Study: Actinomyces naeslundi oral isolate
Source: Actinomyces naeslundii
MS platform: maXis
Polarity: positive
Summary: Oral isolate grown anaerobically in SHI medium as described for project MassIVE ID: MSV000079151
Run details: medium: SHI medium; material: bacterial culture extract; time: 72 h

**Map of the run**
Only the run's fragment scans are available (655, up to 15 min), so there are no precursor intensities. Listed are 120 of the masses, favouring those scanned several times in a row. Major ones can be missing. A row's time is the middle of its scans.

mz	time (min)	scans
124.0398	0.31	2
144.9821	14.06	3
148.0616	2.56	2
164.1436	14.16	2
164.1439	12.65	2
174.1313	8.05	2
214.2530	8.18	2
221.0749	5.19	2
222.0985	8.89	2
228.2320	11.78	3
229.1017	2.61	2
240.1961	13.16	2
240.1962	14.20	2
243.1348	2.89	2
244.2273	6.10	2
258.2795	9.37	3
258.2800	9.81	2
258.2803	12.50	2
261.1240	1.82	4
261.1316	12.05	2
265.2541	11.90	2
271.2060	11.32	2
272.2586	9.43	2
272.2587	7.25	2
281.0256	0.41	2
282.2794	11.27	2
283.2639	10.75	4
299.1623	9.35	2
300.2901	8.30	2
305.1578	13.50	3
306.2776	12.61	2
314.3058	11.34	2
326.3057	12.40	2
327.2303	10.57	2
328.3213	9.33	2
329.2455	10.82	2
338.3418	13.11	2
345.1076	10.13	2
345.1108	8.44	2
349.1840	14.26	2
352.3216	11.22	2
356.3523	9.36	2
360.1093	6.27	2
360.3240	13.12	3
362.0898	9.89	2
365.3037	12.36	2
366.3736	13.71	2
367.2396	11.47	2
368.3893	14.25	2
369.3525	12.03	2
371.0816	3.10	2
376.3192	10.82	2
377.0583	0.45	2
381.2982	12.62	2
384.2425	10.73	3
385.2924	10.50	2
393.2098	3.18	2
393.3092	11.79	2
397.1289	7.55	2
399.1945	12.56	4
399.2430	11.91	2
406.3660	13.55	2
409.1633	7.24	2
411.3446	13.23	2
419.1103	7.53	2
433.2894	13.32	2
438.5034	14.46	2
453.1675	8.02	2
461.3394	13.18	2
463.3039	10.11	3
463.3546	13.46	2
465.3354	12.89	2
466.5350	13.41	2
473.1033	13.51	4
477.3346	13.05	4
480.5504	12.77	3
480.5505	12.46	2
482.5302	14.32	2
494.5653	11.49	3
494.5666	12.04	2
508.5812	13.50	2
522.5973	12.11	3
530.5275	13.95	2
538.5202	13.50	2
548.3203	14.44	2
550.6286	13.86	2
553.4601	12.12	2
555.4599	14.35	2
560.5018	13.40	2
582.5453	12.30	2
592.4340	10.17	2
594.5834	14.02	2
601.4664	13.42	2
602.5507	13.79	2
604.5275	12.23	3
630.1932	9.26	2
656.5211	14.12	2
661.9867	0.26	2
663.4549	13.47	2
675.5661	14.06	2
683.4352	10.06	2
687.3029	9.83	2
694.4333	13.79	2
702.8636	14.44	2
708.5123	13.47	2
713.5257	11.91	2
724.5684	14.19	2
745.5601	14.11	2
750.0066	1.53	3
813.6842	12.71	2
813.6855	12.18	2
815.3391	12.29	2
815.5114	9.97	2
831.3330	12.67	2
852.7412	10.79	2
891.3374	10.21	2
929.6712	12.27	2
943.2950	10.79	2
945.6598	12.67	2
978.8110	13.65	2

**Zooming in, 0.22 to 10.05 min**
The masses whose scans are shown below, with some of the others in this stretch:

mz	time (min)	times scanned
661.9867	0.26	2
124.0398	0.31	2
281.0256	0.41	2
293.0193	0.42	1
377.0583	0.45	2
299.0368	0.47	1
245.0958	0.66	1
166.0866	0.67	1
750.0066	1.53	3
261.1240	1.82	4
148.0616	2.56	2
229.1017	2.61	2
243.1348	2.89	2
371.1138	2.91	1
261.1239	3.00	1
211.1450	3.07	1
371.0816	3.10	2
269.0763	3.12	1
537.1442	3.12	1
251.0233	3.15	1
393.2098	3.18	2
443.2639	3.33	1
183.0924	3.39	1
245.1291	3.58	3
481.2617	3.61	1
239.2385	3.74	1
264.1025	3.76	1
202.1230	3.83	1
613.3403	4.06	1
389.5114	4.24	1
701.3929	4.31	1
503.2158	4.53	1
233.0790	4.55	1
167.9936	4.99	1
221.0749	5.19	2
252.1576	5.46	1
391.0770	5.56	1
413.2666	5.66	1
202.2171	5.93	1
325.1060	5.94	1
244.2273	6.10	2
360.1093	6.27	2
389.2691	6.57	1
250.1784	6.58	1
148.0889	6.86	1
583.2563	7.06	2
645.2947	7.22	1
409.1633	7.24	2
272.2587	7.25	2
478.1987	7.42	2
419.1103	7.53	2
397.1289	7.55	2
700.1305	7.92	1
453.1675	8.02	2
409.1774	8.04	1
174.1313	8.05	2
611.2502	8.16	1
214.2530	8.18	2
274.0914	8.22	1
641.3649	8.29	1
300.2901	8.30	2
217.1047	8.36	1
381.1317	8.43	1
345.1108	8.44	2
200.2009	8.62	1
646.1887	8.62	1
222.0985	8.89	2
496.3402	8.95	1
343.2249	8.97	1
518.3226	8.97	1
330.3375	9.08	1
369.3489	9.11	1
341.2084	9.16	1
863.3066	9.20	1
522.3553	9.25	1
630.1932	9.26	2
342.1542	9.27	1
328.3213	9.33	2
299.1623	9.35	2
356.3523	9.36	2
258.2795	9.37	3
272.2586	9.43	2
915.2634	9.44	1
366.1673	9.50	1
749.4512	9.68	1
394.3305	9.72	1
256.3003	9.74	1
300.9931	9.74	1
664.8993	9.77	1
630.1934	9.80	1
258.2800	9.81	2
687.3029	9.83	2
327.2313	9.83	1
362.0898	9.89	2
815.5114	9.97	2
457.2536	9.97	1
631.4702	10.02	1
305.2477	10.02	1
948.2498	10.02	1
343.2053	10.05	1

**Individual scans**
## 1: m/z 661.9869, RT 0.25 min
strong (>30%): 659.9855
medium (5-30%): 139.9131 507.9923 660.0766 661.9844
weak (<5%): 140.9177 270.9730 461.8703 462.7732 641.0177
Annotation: Reads as inorganic or metal-containing ion. Confidence 0.65.

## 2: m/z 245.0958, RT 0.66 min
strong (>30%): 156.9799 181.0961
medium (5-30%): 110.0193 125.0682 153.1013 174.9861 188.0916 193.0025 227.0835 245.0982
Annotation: Ion C10H17N2O3S+, likely [M+H]+ of C10H16N2O3S; structure open. A better scan would help confirm this. Confidence 0.77.
Fragment ions: 153.1013 = C8H13N2O+; 181.0961 = C9H13N2O2+; 227.0835 = C10H15N2O2S+
Structure candidates for C10H16N2O3S [M+H]+, most likely first: Cyclo(L-Pro-OMet), C[S+]([O-])CCC1NC(=O)C2CCCN2C1=O (44%); none of these (56%)

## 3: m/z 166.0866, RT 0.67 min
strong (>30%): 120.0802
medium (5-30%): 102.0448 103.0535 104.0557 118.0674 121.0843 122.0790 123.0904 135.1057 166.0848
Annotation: Ion C9H12NO2+, likely [M+H]+ of C9H11NO2; structure open. Confidence 0.82.
Fragment ions: 103.0535 = C8H7+; 120.0802 = C8H10N+; 166.0848 = C9H12NO2+ precursor

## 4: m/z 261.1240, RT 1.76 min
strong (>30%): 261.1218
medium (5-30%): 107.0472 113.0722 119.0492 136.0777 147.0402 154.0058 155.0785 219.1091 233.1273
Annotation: Tentatively cyclo(tyrosyl-prolyl), O=C1NC(Cc2ccc(O)cc2)C(=O)N2CCCC12 or a related isomer (C14H16N2O3, [M+H]+).

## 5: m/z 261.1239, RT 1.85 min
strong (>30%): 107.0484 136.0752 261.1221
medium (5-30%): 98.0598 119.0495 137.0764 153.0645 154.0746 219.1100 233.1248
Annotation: Tentatively cyclo(tyrosyl-prolyl), O=C1NC(Cc2ccc(O)cc2)C(=O)N2CCCC12 or a related isomer (C14H16N2O3, [M+H]+). Confidence 0.56. Class: Carboxylic acids and derivatives.
Fragment ions: 98.0598 = C5H8NO+; 107.0484 = C7H7O+; 119.0495 = C8H7O+; 136.0752 = C8H10NO+; 153.0645 = C7H9N2O2+; 261.1221 = C14H17N2O3+ precursor

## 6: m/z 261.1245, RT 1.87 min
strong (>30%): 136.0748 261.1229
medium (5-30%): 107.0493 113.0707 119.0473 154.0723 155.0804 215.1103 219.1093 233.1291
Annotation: Tentatively cyclo(tyrosyl-prolyl), O=C1NC(Cc2ccc(O)cc2)C(=O)N2CCCC12 or a related isomer (C14H16N2O3, [M+H]+). Confidence 0.56. Class: Carboxylic acids and derivatives.
Fragment ions: 107.0493 = C7H7O+; 113.0707 = C5H9N2O+; 136.0748 = C8H10NO+; 154.0723 = C7H10N2O2+•; 155.0804 = C7H11N2O2+

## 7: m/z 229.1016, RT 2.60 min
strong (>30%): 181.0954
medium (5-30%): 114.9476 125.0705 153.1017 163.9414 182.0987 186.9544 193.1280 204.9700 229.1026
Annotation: The ion is C10H17N2O2S+. A better scan would help confirm this.

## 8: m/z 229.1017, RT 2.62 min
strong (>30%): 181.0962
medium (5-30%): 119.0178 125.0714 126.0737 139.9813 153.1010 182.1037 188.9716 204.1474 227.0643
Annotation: Tentative composition C10H17N2O2S+. Confidence 0.57.
Fragment ions: 125.0714 = C6H9N2O+; 153.1010 = C8H13N2O+; 181.0962 = C9H13N2O2+; 182.1037 = C9H14N2O2+•
Structure candidates for C10H16N2O2S [M+H]+, most likely first: cyclo(methionylpropyl), CSCCC1NC(=O)C2CCCN2C1=O (45%); none of these (55%)

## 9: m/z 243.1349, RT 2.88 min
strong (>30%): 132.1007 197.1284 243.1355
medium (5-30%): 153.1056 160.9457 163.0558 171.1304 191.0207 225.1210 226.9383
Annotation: Ion C11H19N2O4+, likely [M+H]+ of C11H18N2O4; structure open.

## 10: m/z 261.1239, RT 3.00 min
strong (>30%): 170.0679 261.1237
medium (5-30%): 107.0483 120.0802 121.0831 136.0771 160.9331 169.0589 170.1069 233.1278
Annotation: Tentative composition C14H17N2O3+.

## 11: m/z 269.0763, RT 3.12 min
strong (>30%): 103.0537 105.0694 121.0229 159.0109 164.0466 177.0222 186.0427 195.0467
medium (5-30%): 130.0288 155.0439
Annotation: Reads as calcium adduct ion (CaC11H19NO2S+). Confidence 0.57.

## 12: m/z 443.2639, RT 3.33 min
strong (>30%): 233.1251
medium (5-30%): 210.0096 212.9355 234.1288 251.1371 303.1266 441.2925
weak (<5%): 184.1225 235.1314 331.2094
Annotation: Tentative composition C22H36N4NaO4+. A better scan would help confirm this. Confidence 0.88.
Fragment ions: 233.1251 = C11H18N2NaO2+; 251.1371 = C13H19N2O3+; 331.2094 = C16H28N4NaO2+

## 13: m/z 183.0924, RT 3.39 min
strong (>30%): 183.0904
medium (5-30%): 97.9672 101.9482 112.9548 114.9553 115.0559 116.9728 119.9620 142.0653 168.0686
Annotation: Tentative composition C12H11N2+. A better scan would help confirm this.

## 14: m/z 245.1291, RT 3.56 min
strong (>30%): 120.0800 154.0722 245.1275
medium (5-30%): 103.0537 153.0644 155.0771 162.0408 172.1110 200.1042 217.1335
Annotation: The ion is C14H17N2O2+. Confidence 0.97.
Fragment ions: 103.0537 = C8H7+; 120.0800 = C8H10N+; 153.0644 = C7H9N2O2+; 154.0722 = C7H10N2O2+•; 162.0408 = C8H6N2O2+•; 172.1110 = C12H14N+; 217.1335 = C13H17N2O+; 245.1275 = C14H17N2O2+ precursor
Structure candidates, most likely first: cyclo(L-Phe-D-Pro), O=C1NC(Cc2ccccc2)C(=O)N2CCCC12 as [M+H]+ (24%); Prolylyphenylalanine, O=C(O)C(Cc1ccccc1)NC(=O)C1CCCN1 as [M+H-H2O]+ (3%); none of these (73%)

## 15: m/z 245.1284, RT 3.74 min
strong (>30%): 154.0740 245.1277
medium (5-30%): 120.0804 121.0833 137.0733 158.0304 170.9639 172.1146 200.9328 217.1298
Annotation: The ion is C14H17N2O2+.

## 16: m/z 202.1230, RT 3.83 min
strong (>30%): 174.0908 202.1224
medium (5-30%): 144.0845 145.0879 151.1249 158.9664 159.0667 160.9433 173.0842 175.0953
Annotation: Ion C13H16NO+, likely [M+H]+ of C13H15NO; structure open. Confidence 0.72.
Fragment ions: 159.0667 = C10H9NO+•; 174.0908 = C11H12NO+; 202.1224 = C13H16NO+ precursor
Structure candidates for C13H15NO [M+H]+, most likely first: 6-ethoxy-2,4-dimethylquinoline, CCOc1ccc2nc(C)cc(C)c2c1 (18%); none of these (82%)

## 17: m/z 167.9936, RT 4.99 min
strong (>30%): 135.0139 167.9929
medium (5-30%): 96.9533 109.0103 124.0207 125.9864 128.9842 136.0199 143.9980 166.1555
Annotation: [M+H]+ of C7H5NS2, probably 2-Mercaptobenzothiazole, Sc1nc2ccccc2s1.

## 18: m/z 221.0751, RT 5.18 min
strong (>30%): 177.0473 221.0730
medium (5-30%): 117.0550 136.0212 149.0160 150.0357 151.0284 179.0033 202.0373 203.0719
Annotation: [M+H]+ of C11H12N2OS; best candidate, uncertain: 2-(4-Morpholinyl)benzothiazole, c1ccc2sc(N3CCOCC3)nc2c1.

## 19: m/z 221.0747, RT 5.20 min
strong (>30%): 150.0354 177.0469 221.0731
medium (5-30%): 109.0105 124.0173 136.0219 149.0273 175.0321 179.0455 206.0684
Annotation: [M+H]+ of C11H12N2OS, probably 2-(4-Morpholinyl)benzothiazole, c1ccc2sc(N3CCOCC3)nc2c1. Confidence 0.80. Class: Benzothiazoles.
Fragment ions: 109.0105 = C6H5S+; 136.0219 = C7H6NS+ (*c1nc2ccccc2s1); 175.0321 = C9H7N2S+; 177.0469 = C9H9N2S+; 221.0731 = C11H13N2OS+ precursor
Structure candidates for C11H12N2OS [M+H]+, most likely first: 2-(4-Morpholinyl)benzothiazole, c1ccc2sc(N3CCOCC3)nc2c1 (80%); none of these (20%)

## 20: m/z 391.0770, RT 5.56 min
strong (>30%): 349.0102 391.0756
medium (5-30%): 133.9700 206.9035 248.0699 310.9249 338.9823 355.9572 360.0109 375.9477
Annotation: Reads as inorganic or metal-containing ion. Confidence 0.65.

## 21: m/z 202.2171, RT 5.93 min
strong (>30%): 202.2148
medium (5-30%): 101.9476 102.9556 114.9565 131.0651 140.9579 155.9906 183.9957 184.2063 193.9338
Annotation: Tentative composition C12H28NO+.

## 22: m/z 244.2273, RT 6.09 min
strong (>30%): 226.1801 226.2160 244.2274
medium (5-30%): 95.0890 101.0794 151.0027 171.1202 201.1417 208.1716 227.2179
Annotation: Tentative composition C14H30NO2+. Some main peaks are unassigned, so the spectrum may be mixed.

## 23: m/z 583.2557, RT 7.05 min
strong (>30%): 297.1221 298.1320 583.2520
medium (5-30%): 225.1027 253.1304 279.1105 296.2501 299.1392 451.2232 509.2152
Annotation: Tentative composition C33H35N4O6+. Confidence 0.59.
Fragment ions: 253.1304 = C13H19NO4+•; 279.1105 = C17H15N2O2+; 297.1221 = C17H17N2O3+; 298.1320 = C20H16N3+; 299.1392 = C17H19N2O3+; 509.2152 = C30H29N4O4+; 583.2520 = C33H35N4O6+ precursor

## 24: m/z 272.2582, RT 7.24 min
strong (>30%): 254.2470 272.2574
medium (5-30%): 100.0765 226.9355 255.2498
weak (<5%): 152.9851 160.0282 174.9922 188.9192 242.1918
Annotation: Tentative composition C16H34NO2+. A better scan would help confirm this. Confidence 0.80.
Fragment ions: 254.2470 = C16H32NO+; 272.2574 = C16H34NO2+ precursor

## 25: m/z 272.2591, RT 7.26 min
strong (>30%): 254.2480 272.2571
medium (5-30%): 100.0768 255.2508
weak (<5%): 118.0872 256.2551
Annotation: Ion C16H34NO2+, likely [M+H]+ of C16H33NO2; structure open. A better scan would help confirm this. Confidence 0.86.
Fragment ions: 254.2480 = C16H32NO+; 272.2571 = C16H34NO2+ precursor

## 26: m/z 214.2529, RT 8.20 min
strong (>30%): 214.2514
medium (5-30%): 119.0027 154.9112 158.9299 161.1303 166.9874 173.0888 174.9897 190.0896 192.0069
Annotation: Tentative composition C14H32N+.

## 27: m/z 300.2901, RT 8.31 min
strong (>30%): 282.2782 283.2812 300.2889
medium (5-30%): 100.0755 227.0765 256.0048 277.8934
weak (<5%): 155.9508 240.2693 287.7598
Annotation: A weak lead: SPB 18:1;O2, C18H37NO2, [M+H]+. Confidence 0.56.
Fragment ions: 100.0755 = C5H10NO+; 282.2782 = C18H36NO+; 300.2889 = C18H38NO2+ precursor

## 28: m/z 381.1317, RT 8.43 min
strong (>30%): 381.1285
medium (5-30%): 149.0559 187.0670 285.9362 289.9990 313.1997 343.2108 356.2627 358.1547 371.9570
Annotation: Tentative composition C20H22NaO6+.

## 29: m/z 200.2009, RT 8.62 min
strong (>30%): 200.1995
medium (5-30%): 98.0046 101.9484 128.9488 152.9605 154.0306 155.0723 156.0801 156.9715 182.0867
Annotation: Tentative composition C12H26NO+. Some main peaks are unassigned, so the spectrum may be mixed.

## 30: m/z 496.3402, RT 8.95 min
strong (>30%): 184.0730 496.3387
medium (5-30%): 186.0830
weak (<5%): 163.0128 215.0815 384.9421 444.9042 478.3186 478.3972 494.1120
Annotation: The ion is C24H51NO7P+. Confidence 0.98. Class: Glycerophospholipids.
Fragment ions: 184.0730 = C5H15NO4P+; 215.0815 = C10H16O3P+; 496.3387 = C24H51NO7P+ precursor

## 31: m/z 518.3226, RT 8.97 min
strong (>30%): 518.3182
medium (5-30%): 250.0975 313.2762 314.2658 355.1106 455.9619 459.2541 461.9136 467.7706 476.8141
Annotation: The ion is C24H50NNaO7P+. This ion alone may not settle the call.

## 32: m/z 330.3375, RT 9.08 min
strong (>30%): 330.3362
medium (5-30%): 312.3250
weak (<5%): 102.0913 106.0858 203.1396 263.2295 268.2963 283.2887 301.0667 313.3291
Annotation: Tentative composition C20H44NO2+.

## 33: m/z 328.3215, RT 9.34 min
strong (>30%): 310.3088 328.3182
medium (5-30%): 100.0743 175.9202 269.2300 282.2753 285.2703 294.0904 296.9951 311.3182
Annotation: Tentative composition C20H42NO2+.

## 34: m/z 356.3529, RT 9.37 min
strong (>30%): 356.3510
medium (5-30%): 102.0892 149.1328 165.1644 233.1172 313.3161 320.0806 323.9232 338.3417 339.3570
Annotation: Tentative composition C22H46NO2+.

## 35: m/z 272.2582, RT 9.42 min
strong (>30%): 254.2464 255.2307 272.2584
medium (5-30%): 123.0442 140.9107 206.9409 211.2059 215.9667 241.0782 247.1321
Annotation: The ion is C16H34NO2+.

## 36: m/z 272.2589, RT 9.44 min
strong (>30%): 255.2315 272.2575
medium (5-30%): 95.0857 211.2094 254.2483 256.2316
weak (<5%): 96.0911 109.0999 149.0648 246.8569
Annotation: The ion is C16H34NO2+.

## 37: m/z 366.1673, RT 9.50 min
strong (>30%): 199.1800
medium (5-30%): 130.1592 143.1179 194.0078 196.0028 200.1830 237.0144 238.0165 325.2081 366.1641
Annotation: Ion C18H28N3OS2+, likely [M+H]+ of C18H27N3OS2; structure open. Confidence 0.93. Class: Benzothiazoles.
Fragment ions: 130.1592 = C8H20N+; 143.1179 = C7H15N2O+; 194.0078 = C9H8NS2+; 199.1800 = C11H23N2O+; 237.0144 = C10H9N2OS2+; 366.1641 = C18H28N3OS2+ precursor

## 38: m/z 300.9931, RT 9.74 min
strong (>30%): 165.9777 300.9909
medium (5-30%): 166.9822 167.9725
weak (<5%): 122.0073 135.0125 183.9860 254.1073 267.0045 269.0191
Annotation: Tentative composition C14H9N2S3+. Confidence 0.57.
Fragment ions: 165.9777 = C7H4NS2+; 269.0191 = C14H9N2S2+; 300.9909 = C14H9N2S3+ precursor
Structure candidates for C14H8N2S3 [M+H]+, most likely first: 2-(1,3-benzothiazol-2-ylsulfanyl)-1,3-benzothiazole, c1ccc2sc(Sc3nc4ccccc4s3)nc2c1 (13%); none of these (87%)

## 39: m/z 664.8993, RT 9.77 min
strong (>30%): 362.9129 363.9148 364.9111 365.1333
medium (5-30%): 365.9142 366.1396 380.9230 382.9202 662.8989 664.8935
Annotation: Reads as inorganic or metal-containing ion. Confidence 0.80.

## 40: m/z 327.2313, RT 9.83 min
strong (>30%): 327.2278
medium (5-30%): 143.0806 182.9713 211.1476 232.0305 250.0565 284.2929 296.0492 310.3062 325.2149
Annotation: Tentative composition C20H32NaO2+. This ion alone may not settle the call.

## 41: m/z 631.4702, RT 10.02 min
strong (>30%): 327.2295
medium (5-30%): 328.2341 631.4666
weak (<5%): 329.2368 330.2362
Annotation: Tentative composition C40H64NaO4+. A better scan would help confirm this. Confidence 0.69.

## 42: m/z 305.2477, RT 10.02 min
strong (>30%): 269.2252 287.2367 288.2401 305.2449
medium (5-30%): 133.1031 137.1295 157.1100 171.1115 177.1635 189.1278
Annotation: The ion is C20H33O2+.

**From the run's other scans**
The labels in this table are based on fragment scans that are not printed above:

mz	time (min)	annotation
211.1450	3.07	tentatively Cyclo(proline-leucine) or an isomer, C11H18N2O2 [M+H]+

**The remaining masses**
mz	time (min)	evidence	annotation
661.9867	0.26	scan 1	probably an inorganic or metal-containing ion
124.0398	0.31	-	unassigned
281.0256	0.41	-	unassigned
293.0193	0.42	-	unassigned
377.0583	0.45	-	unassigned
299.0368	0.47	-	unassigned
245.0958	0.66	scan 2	probably C10H16N2O3S [M+H]+
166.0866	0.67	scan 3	probably C9H11NO2 [M+H]+
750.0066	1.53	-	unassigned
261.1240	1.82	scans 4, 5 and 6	tentatively cyclo(tyrosyl-prolyl) or an isomer, C14H16N2O3 [M+H]+
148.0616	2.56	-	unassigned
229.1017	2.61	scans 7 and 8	probably C10H17N2O2S+
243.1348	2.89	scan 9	probably C11H18N2O4 [M+H]+
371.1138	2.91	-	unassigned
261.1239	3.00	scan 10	tentatively C14H17N2O3+
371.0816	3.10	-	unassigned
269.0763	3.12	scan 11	probably a calcium adduct ion
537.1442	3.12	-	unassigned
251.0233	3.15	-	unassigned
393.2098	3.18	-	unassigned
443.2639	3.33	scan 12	tentatively C22H36N4NaO4+
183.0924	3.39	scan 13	tentatively C12H11N2+
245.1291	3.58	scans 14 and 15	C14H17N2O2+
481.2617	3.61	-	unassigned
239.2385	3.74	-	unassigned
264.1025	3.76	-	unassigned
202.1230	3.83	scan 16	probably C13H15NO [M+H]+
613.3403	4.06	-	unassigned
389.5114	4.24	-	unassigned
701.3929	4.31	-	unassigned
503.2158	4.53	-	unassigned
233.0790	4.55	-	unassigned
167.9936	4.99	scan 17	likely 2-Mercaptobenzothiazole, C7H5NS2 [M+H]+, usually a lab contaminant
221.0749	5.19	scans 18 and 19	likely 2-(4-Morpholinyl)benzothiazole, C11H12N2OS [M+H]+, usually a lab contaminant
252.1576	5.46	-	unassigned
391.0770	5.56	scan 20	probably an inorganic or metal-containing ion
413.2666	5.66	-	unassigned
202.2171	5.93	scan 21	tentatively C12H28NO+
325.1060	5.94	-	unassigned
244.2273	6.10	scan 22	tentatively C14H30NO2+ (the spectrum may be mixed)
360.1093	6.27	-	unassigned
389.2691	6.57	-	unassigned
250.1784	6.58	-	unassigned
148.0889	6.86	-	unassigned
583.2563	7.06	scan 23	tentatively C33H35N4O6+
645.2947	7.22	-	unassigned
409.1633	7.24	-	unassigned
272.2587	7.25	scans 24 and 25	probably C16H33NO2 [M+H]+
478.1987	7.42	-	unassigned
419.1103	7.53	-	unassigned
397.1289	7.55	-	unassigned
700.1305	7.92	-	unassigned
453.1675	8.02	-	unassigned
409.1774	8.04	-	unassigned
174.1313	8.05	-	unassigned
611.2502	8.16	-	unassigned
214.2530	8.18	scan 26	tentatively C14H32N+
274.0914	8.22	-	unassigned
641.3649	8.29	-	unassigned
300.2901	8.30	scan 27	tentatively SPB 18:1;O2, C18H37NO2 [M+H]+
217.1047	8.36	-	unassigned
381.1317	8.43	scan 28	tentatively C20H22NaO6+
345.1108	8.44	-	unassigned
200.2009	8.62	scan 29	tentatively C12H26NO+ (the spectrum may be mixed)
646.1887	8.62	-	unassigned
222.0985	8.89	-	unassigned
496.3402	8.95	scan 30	C24H51NO7P+
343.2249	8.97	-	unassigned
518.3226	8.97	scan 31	probably C24H50NNaO7P+
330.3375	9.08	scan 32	tentatively C20H44NO2+
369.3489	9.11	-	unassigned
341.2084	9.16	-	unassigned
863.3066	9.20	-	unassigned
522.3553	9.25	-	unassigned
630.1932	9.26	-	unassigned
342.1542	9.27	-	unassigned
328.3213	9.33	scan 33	tentatively C20H42NO2+
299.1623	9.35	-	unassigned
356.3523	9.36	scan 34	tentatively C22H46NO2+
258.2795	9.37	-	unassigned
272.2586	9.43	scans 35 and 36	probably C16H34NO2+
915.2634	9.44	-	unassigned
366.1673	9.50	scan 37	probably C18H27N3OS2 [M+H]+
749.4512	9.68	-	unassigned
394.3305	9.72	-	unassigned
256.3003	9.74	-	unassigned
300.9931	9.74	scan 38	tentatively C14H9N2S3+
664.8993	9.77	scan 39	probably an inorganic or metal-containing ion
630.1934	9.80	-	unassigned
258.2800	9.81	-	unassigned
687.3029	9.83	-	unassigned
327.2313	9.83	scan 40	tentatively C20H32NaO2+
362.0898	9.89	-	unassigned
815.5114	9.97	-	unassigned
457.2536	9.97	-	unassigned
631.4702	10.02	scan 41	tentatively C40H64NaO4+
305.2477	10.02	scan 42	probably C20H33O2+
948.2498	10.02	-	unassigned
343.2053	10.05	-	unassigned